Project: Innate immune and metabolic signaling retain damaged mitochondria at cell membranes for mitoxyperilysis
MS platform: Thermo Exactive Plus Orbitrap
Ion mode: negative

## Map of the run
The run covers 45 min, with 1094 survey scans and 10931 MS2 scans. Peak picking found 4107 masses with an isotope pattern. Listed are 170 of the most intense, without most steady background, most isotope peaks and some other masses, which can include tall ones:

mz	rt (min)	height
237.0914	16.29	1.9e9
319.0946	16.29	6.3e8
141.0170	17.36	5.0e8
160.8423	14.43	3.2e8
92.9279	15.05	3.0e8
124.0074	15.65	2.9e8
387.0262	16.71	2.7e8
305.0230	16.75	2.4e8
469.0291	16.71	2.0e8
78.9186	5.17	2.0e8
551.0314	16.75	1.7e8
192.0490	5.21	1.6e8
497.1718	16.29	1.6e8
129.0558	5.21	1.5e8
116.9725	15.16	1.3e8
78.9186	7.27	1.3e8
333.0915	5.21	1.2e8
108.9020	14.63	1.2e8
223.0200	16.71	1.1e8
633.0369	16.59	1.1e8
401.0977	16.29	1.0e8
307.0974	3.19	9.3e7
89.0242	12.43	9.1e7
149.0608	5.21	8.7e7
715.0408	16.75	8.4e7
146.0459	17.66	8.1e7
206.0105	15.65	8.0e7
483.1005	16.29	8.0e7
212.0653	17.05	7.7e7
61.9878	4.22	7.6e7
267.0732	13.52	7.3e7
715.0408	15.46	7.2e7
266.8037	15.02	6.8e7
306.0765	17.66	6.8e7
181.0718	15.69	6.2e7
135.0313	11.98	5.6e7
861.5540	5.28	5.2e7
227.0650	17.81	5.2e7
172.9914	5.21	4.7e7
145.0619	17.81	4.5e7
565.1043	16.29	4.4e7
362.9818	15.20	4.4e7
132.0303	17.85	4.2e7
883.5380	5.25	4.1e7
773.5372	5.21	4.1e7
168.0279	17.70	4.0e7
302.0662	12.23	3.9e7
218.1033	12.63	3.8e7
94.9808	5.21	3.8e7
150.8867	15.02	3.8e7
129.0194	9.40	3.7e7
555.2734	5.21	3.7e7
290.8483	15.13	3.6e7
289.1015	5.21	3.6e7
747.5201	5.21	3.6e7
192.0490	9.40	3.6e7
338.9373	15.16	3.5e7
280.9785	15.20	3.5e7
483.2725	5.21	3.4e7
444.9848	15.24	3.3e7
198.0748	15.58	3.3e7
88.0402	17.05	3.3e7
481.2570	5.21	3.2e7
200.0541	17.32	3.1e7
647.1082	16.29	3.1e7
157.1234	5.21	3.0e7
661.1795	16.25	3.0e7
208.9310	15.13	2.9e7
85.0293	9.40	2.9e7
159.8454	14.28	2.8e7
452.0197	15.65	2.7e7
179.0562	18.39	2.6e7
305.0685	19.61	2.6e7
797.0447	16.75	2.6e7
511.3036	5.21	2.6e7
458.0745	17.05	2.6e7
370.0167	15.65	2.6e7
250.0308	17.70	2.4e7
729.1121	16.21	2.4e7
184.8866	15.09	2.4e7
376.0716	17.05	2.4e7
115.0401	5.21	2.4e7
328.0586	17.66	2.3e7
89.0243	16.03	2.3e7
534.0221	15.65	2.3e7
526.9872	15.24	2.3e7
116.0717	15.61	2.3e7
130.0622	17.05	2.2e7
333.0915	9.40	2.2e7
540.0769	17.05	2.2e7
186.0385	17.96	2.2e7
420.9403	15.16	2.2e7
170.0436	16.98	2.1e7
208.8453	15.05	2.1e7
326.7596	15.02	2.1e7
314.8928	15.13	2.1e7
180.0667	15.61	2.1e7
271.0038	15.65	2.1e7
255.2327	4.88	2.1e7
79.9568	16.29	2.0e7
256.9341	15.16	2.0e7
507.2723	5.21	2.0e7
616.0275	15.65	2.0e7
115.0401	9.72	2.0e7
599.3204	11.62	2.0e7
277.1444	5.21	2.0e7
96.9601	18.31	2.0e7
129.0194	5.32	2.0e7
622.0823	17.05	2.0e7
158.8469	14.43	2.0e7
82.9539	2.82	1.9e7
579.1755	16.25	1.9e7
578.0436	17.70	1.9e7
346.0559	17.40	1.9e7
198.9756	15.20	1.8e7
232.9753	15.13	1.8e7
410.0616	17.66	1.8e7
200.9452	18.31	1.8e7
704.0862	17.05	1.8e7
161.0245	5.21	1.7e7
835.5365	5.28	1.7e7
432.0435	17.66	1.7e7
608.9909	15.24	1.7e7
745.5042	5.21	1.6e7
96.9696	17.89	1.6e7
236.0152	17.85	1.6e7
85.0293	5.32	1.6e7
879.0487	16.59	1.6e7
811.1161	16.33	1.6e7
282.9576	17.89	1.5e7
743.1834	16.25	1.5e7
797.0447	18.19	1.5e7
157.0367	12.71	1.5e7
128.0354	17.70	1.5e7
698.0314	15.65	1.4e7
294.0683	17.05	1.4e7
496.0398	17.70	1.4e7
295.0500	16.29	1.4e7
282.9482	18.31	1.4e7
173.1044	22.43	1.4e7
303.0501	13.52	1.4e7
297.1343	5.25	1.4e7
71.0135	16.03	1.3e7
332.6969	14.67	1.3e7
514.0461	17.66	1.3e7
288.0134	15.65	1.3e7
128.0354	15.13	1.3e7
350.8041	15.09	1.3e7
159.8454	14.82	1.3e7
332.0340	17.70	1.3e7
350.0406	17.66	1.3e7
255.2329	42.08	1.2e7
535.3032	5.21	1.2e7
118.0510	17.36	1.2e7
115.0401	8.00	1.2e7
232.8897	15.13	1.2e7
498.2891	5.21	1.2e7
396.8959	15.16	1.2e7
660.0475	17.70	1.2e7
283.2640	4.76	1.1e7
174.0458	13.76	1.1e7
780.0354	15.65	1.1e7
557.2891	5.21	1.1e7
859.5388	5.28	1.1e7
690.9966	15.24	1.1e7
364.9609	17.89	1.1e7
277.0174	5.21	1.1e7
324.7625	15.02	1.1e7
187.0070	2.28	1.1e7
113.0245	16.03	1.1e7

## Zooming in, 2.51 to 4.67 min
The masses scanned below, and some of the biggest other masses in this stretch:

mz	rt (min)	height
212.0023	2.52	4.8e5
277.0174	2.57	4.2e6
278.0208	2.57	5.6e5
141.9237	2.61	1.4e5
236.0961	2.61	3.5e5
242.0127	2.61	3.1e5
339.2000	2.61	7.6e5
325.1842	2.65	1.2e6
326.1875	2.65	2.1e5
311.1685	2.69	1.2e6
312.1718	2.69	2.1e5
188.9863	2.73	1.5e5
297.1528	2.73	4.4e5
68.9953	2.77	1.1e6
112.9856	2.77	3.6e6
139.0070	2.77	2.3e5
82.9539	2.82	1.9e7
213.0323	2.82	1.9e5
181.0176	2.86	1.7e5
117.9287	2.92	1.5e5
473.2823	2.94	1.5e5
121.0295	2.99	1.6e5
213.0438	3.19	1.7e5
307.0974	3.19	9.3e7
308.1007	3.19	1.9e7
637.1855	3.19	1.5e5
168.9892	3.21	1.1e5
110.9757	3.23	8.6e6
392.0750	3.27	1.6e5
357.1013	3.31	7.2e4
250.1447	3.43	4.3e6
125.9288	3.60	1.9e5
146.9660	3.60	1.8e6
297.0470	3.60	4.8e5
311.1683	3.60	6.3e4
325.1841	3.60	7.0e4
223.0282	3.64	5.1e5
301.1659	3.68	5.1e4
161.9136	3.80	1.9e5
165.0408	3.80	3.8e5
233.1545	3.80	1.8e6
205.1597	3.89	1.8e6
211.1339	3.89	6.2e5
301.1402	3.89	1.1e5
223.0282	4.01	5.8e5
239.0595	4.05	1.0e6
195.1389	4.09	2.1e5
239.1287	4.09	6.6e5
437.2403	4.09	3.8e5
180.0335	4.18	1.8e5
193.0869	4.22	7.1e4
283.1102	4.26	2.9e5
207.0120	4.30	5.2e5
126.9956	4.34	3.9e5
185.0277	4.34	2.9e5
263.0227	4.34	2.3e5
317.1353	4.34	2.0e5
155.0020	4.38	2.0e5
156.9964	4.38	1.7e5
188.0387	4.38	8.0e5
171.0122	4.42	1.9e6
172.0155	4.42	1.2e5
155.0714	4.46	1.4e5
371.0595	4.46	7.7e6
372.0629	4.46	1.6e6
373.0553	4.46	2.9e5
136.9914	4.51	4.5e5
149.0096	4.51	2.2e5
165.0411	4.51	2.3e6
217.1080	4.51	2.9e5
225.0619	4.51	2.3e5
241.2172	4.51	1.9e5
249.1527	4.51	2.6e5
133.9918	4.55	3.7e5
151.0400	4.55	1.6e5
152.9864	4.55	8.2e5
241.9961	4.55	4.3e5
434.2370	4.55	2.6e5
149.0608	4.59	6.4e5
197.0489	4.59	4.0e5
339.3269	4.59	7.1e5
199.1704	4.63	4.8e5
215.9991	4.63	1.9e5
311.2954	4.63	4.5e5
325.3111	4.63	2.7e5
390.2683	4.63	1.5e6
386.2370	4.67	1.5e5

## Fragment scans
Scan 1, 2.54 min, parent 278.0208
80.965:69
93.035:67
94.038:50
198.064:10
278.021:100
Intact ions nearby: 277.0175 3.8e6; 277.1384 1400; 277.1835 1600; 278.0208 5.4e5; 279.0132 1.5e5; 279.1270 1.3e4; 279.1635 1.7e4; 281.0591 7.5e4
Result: Likely formula C13H10O5S ([M-H]-, ion C13H9O5S-). The selected precursor is its M+1 isotope peak. Confidence 0.79.

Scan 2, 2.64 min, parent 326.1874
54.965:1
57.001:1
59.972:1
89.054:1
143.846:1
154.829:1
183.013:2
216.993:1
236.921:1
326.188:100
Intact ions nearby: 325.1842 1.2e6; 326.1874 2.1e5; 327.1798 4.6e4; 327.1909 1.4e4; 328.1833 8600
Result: Ion formula C18H29O3S-; adduct and structure open. The selected precursor is its M+1 isotope peak.

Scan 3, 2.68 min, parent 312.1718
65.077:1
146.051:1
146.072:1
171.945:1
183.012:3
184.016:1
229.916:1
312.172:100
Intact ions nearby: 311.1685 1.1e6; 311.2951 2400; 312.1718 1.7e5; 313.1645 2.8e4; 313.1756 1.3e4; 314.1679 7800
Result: Ion formula C17H27O3S-; adduct and structure open. The selected precursor is its M+1 isotope peak.

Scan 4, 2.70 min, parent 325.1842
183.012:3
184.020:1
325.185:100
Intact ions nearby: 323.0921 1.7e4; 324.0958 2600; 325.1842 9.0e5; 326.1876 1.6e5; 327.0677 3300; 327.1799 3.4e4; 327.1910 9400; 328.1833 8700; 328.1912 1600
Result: Likely formula C18H30O3S ([M-H]-, ion C18H29O3S-). Confidence 1.00. Likely class: Benzene and substituted derivatives.
Candidates for C18H30O3S [M-H]-, with the chance of each:
  4-dodecan-2-ylbenzenesulfonic acid, CCCCCCCCCCC(C)c1ccc(S(=O)(=O)O)cc1 18%
  4-dodecan-3-ylbenzenesulfonic acid, CCCCCCCCCC(CC)c1ccc(S(=O)(=O)O)cc1 12%
  4-dodecan-4-ylbenzenesulfonic acid, CCCCCCCCC(CCC)c1ccc(S(=O)(=O)O)cc1 5%
  4-dodecan-5-ylbenzenesulfonic acid, CCCCCCCC(CCCC)c1ccc(S(=O)(=O)O)cc1 3%
  other 62%
Peak assignments:
  183.012 C8H7O3S-
  184.020 C8H8O3S-•
  325.185 C18H29O3S- (precursor)

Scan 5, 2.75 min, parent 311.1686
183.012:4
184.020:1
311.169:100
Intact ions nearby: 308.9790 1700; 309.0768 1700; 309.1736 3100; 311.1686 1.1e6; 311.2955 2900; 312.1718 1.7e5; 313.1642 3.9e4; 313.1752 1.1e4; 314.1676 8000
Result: Tentatively 4-undecan-3-ylbenzenesulfonic acid, CCCCCCCCC(CC)c1ccc(S(=O)(=O)O)cc1 or a related isomer (C17H28O3S, [M-H]-). Confidence 0.51.
Candidates for C17H28O3S [M-H]-, with the chance of each:
  4-undecan-3-ylbenzenesulfonic acid, CCCCCCCCC(CC)c1ccc(S(=O)(=O)O)cc1 15%
  4-undecan-2-ylbenzenesulfonic acid, CCCCCCCCCC(C)c1ccc(S(=O)(=O)O)cc1 8%
  C11-LAS, CCCCCCC(CCCC)c1ccc(S(=O)(=O)O)cc1 3%
  other 74%
Peak assignments:
  183.012 C8H7O3S-
  184.020 C8H8O3S-•
  311.169 C17H27O3S- (precursor)

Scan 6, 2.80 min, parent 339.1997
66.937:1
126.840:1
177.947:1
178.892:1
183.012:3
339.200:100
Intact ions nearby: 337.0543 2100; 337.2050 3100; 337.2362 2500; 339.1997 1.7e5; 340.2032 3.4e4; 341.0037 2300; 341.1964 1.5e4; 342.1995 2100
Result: Ranked ion formulas (unconfirmed): C19H31O3S-, score 0.13. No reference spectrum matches.

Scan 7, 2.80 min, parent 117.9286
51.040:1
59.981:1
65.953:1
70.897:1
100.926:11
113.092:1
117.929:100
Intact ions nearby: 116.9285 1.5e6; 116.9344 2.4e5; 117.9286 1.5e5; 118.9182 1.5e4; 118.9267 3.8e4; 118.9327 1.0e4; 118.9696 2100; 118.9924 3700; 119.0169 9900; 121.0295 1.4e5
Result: Reads as inorganic or metal-containing ion. Confidence 0.65.

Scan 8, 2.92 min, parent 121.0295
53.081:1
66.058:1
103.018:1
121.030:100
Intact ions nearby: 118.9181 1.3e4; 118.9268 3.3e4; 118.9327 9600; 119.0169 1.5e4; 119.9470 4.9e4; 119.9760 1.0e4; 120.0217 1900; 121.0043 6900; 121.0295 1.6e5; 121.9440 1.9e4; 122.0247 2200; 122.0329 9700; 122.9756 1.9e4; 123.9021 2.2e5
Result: Ion formula C7H5O2-; adduct and structure open.

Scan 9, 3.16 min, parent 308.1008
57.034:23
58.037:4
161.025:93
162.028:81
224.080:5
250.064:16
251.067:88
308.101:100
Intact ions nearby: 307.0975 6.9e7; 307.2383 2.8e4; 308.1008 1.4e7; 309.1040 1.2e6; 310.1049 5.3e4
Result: Ion formula C19H15O4-; adduct and structure open. The selected precursor is its M+1 isotope peak.

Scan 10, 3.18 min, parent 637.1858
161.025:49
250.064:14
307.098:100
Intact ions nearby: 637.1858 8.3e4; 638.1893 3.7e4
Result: Ranked ion formulas (unconfirmed): C21H38N2O18P-, score 0.09. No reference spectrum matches.

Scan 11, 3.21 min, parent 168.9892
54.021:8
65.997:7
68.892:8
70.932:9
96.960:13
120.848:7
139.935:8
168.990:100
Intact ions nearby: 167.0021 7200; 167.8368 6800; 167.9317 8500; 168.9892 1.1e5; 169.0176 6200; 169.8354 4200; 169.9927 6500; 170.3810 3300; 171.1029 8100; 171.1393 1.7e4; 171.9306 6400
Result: Reads as inorganic or metal-containing ion. Confidence 0.65.

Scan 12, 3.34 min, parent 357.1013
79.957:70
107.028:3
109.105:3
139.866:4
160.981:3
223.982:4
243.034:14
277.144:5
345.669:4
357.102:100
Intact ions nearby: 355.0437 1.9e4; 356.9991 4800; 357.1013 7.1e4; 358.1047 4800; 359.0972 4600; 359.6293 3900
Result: Ranked ion formulas (unconfirmed): C16H21O7S-, score 0.41. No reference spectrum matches.

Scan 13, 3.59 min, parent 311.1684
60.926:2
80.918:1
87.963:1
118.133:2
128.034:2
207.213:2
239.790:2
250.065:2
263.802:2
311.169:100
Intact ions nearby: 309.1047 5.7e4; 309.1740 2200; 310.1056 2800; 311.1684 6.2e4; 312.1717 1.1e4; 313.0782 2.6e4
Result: Ion formula probably C17H27O3S-. A better scan would help confirm this.

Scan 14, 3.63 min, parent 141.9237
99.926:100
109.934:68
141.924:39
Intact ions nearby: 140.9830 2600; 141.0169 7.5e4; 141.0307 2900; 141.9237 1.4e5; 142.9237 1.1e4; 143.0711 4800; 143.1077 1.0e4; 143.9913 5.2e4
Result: Reads as inorganic or metal-containing ion. Confidence 0.65.

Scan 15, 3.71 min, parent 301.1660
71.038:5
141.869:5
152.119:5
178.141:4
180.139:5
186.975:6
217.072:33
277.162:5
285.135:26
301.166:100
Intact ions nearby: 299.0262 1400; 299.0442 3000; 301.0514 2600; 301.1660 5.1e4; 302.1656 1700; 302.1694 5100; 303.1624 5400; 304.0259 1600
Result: Ion formula probably C15H25O6-. Confidence 0.70.
Candidates for C15H26O6 [M-H]-, with the chance of each:
  Tributyrin (C4:0), CCCC(=O)OCC(COC(=O)CCC)OC(=O)CCC 27%
  other 73%
Peak assignments:
  217.072 C9H13O6- (C6H12 lost)
  285.135 C14H21O6- (CH4 lost)
  301.166 C15H25O6- (precursor)

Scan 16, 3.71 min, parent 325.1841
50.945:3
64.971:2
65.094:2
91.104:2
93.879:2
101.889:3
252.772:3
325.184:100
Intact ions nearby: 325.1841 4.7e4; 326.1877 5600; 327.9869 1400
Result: Ion formula C18H29O3S-; adduct and structure open. A better scan would help confirm this.

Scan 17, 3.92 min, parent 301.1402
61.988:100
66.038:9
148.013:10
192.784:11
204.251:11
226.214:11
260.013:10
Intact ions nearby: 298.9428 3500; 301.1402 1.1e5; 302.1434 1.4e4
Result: Ion formula probably C13H21N2O6-. A better scan would help confirm this. Confidence 0.69.

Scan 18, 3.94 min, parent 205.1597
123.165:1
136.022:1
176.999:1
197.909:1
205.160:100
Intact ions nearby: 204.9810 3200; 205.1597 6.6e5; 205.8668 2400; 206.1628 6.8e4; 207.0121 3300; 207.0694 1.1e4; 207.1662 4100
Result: Ion formula probably C14H21O-.

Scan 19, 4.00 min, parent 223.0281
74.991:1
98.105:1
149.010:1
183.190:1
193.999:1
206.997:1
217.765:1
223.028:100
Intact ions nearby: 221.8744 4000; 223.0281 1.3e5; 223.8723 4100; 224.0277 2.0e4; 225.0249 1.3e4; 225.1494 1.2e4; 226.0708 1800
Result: Ion formula probably C7H11O6S-. A better scan would help confirm this. Confidence 0.84.
Peak assignments:
  74.991 C2H3OS-
  149.010 C4H5O6- (C3H6S lost)
  206.997 C6H7O6S- (CH4 lost)
  223.028 C7H11O6S- (precursor)

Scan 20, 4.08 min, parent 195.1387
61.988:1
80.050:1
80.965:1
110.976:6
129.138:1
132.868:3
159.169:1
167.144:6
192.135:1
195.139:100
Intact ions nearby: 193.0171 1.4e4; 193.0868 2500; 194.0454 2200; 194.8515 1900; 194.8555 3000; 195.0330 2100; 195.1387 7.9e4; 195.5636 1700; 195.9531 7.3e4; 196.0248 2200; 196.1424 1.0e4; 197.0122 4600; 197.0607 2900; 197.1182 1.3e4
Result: Ion formula C12H19O2-; adduct and structure open. A better scan would help confirm this.

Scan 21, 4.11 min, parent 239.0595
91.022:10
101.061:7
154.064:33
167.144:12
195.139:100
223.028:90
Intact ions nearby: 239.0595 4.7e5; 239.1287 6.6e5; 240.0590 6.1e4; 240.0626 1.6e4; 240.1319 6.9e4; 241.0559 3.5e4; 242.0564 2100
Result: By mass alone: 101.061 C5H9O2-. Formula: undetermined. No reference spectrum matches. The spectrum may be mixed.

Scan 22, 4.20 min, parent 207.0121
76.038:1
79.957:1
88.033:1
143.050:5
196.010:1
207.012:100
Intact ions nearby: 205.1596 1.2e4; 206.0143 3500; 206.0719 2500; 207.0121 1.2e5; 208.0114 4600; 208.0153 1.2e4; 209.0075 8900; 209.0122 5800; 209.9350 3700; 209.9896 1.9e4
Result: Tentatively 2-Naphthalenesulfonic acid, O=S(=O)(O)c1ccc2ccccc2c1 or a related isomer (C10H8O3S, [M-H]-). Confidence 0.52.
Candidates for C10H8O3S [M-H]-, with the chance of each:
  2-Naphthalenesulfonic acid, O=S(=O)(O)c1ccc2ccccc2c1 48%
  1-naphthalenesulfonate, O=S(=O)(O)c1cccc2ccccc12 36%
  other 16%
Peak assignments:
  88.033 C7H4-•
  143.050 C10H7O- (O2S lost)
  207.012 C10H7O3S- (precursor)

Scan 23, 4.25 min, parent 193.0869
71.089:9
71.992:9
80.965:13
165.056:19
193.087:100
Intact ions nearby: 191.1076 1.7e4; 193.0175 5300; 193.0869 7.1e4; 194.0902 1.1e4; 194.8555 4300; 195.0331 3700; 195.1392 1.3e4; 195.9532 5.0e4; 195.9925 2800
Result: Likely formula C11H14O3 ([M-H]-, ion C11H13O3-).

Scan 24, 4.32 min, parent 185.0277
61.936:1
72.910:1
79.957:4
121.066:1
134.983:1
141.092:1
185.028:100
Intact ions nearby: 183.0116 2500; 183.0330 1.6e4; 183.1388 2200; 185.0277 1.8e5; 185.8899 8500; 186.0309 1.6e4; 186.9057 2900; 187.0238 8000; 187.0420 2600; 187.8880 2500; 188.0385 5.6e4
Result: Likely formula C8H10O3S ([M-H]-, ion C8H9O3S-). Confidence 0.81.
Candidates for C8H10O3S [M-H]-, with the chance of each:
  4-ethylphenylsulfonic acid, CCc1ccc(S(=O)(=O)O)cc1 25%
  2,4-Dimethylbenzenesulfonic acid, Cc1ccc(S(=O)(=O)O)c(C)c1 18%
  2,3-dimethylbenzenesulfonic acid, Cc1cccc(S(=O)(=O)O)c1C 14%
  other 43%
Peak assignments:
  121.066 C8H9O- (O2S lost)
  185.028 C8H9O3S- (precursor)

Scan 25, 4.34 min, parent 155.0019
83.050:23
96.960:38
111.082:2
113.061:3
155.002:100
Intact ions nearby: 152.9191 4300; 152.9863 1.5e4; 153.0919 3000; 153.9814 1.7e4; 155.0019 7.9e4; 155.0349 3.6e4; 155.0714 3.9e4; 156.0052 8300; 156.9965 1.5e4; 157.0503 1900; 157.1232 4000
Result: Ion formula probably C3H7O5S-. Confidence 0.63. Likely class: Organic sulfuric acids and derivatives.
Peak assignments:
  96.960 HO4S- (C3H6O lost)
  155.002 C3H7O5S- (precursor)

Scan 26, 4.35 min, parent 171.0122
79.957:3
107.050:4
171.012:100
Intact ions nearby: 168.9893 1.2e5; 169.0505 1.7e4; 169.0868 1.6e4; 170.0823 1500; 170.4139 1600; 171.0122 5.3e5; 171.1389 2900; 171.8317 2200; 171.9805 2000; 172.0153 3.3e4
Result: Likely p-Toluenesulfonic acid, Cc1ccc(S(=O)(=O)O)cc1 (C7H8O3S, [M-H]-). Confidence 0.88. Likely class: Benzene and substituted derivatives.
Candidates for C7H8O3S [M-H]-, with the chance of each:
  p-Toluenesulfonic acid, Cc1ccc(S(=O)(=O)O)cc1 88%
  2-Methylbenzenesulfonic acid, Cc1ccccc1S(=O)(=O)O 5%
  other 7%
Peak assignments:
  107.050 C7H7O- (O2S lost)
  171.012 C7H7O3S- (precursor)

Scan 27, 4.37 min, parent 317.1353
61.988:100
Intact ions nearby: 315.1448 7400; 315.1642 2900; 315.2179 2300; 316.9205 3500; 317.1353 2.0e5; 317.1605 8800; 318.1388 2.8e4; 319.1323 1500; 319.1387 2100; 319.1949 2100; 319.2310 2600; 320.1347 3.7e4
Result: Ion formula probably C13H21N2O7-. Confidence 0.71.

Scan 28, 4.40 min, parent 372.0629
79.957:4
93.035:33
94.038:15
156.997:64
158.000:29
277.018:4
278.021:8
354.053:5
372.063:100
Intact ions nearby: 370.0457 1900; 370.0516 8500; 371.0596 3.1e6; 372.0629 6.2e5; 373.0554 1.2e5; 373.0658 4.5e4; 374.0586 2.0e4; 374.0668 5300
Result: [M-H]- of C19H16O6S; best candidate, uncertain: 2-[hydroxy-bis(4-hydroxyphenyl)methyl]benzenesulfonic acid, O=S(=O)(O)c1ccccc1C(O)(c1ccc(O)cc1)c1ccc(O)cc1. The selected precursor is its M+1 isotope peak. Confidence 0.54.

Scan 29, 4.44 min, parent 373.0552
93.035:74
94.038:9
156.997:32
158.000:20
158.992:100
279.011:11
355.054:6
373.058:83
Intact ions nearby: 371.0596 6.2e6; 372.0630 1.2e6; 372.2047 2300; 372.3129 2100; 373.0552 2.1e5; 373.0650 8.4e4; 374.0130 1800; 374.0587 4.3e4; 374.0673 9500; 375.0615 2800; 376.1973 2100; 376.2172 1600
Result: Ion formula probably C19H15O6S-. The selected precursor is its M+2 isotope peak. Confidence 0.69.

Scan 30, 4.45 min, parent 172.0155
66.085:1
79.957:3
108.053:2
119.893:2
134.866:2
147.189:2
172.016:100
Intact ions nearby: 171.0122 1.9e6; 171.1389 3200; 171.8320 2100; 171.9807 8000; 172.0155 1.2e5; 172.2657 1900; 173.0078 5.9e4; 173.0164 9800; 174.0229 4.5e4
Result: Ion formula C7H7O3S-; adduct and structure open. The selected precursor is its M+1 isotope peak.

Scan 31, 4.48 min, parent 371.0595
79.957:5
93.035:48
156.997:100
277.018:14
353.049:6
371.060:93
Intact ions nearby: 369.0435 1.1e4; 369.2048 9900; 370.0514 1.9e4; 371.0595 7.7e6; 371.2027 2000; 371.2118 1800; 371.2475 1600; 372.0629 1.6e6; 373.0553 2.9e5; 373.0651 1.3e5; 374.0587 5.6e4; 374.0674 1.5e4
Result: [M-H]- of C19H16O6S; best candidate, uncertain: 2-[hydroxy-bis(4-hydroxyphenyl)methyl]benzenesulfonic acid, O=S(=O)(O)c1ccccc1C(O)(c1ccc(O)cc1)c1ccc(O)cc1. Confidence 0.59.
Candidates for C19H16O6S [M-H]-, with the chance of each:
  2-[hydroxy-bis(4-hydroxyphenyl)methyl]benzenesulfonic acid, O=S(=O)(O)c1ccccc1C(O)(c1ccc(O)cc1)c1ccc(O)cc1 59%
  other 41%
Peak assignments:
  93.035 C6H5O-
  156.997 C6H5O3S-
  277.018 C13H9O5S- (C6H6O lost)
  353.049 C19H13O5S- (H2O lost)
  371.060 C19H15O6S- (precursor)

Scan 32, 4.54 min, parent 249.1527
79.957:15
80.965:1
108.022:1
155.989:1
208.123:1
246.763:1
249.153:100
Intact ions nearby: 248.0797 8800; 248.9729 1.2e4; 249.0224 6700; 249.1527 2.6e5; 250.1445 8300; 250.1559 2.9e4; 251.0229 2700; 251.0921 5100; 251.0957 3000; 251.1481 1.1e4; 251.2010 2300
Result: Likely formula C12H26O3S ([M-H]-, ion C12H25O3S-). Confidence 0.73. Likely class: Organic sulfonic acids and derivatives. A better scan would help confirm this.
Candidates for C12H26O3S [M-H]-, with the chance of each:
  1-dodecanesulfonic acid, CCCCCCCCCCCCS(=O)(=O)O 30%
  2-ethyldecane-1-sulfonic acid, CCCCCCCCC(CC)CS(=O)(=O)O 6%
  2-methylundecane-1-sulfonic acid, CCCCCCCCCC(C)CS(=O)(=O)O 4%
  other 60%
Peak assignments:
  80.965 HO3S-
  249.153 C12H25O3S- (precursor)

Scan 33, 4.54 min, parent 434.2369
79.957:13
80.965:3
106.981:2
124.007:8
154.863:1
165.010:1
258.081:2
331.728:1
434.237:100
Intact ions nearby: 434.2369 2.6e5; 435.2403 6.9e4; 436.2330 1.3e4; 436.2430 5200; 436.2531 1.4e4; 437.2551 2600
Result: A weak lead: FA 22:6 amide of taurine, C24H37NO4S, [M-H]-. Confidence 0.78.
Peak assignments:
  80.965 HO3S-
  106.981 C2H3O3S-
  124.007 C2H6NO3S-
  258.081 C11H16NO4S-
  434.237 C24H36NO4S- (precursor)

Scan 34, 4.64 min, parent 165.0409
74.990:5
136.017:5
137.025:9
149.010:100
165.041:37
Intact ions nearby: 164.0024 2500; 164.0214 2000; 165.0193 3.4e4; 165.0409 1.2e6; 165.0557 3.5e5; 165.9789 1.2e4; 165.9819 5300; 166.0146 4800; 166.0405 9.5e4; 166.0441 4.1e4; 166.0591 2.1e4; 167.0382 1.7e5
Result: Ranked ion formulas (unconfirmed): C6H13OS2-, score 0.12. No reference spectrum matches.

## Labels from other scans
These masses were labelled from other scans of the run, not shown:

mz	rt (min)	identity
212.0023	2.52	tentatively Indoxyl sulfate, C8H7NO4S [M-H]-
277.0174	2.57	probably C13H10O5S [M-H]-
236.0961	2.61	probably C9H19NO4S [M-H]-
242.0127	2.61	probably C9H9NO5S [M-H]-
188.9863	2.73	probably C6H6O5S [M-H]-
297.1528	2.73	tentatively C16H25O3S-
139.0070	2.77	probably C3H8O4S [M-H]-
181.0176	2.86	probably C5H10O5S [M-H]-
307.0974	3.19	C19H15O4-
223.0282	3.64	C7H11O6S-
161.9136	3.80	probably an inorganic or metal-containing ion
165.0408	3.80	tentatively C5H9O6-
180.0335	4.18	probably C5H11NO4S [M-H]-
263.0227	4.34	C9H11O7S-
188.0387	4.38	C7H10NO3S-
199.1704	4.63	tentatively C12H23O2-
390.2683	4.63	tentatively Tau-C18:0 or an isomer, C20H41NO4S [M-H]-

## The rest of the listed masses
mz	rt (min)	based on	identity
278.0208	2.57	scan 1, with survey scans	probably an isotope peak of 277.0174
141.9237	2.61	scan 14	probably an inorganic or metal-containing ion
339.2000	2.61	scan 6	not assigned
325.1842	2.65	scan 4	probably C18H30O3S [M-H]-
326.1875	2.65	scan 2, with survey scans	probably an isotope peak of 325.1842
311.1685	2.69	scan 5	tentatively 4-undecan-3-ylbenzenesulfonic acid or an isomer, C17H28O3S [M-H]-, usually a lab contaminant
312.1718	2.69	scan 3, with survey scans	probably an isotope peak of 311.1685
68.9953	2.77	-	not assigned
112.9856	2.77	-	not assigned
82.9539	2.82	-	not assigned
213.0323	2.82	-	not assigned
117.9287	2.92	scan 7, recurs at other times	probably an inorganic or metal-containing ion (perhaps background, or a peak's tail)
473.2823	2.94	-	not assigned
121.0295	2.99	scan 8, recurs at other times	probably C7H5O2- (perhaps background, or a peak's tail)
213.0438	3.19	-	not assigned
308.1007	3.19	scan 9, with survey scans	probably an isotope peak of 307.0974
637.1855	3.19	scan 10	not assigned
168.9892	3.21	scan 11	probably an inorganic or metal-containing ion
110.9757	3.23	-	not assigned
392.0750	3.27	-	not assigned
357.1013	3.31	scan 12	not assigned
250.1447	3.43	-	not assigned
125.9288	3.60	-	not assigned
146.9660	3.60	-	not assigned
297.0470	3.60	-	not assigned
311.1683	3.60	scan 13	tentatively C17H27O3S-
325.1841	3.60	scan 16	probably C18H29O3S-
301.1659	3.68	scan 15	tentatively C15H25O6-
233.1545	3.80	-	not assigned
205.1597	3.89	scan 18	tentatively C14H21O-
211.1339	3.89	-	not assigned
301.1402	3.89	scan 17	tentatively C13H21N2O6-
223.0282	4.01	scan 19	tentatively C7H11O6S-
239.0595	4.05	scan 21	not assigned
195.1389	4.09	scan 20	probably C12H19O2-
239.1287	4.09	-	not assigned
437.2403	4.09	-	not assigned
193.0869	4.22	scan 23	probably C11H14O3 [M-H]-
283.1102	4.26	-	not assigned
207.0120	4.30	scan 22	tentatively 2-Naphthalenesulfonic acid or an isomer, C10H8O3S [M-H]-, usually a lab contaminant
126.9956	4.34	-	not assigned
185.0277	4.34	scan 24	probably C8H10O3S [M-H]-
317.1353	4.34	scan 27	tentatively C13H21N2O7-
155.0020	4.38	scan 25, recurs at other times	tentatively C3H7O5S- (perhaps background, or a peak's tail)
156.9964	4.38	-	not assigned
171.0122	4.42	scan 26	likely p-Toluenesulfonic acid, C7H8O3S [M-H]-, usually a lab contaminant
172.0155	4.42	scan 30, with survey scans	probably an isotope peak of 171.0122
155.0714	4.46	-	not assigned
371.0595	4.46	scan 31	tentatively 2-[hydroxy-bis(4-hydroxyphenyl)methyl]benzenesulfonic acid, C19H16O6S [M-H]-, usually a lab contaminant
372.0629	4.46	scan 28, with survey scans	probably an isotope peak of 371.0595
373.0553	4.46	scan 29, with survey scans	probably an isotope peak of 371.0595
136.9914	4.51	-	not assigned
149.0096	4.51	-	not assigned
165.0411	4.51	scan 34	not assigned
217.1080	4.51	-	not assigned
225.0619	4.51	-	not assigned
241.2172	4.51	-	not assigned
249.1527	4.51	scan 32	probably C12H26O3S [M-H]-
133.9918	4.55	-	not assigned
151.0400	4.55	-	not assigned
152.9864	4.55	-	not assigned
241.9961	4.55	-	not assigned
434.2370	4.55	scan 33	tentatively FA 22:6 amide of taurine, C24H37NO4S [M-H]-
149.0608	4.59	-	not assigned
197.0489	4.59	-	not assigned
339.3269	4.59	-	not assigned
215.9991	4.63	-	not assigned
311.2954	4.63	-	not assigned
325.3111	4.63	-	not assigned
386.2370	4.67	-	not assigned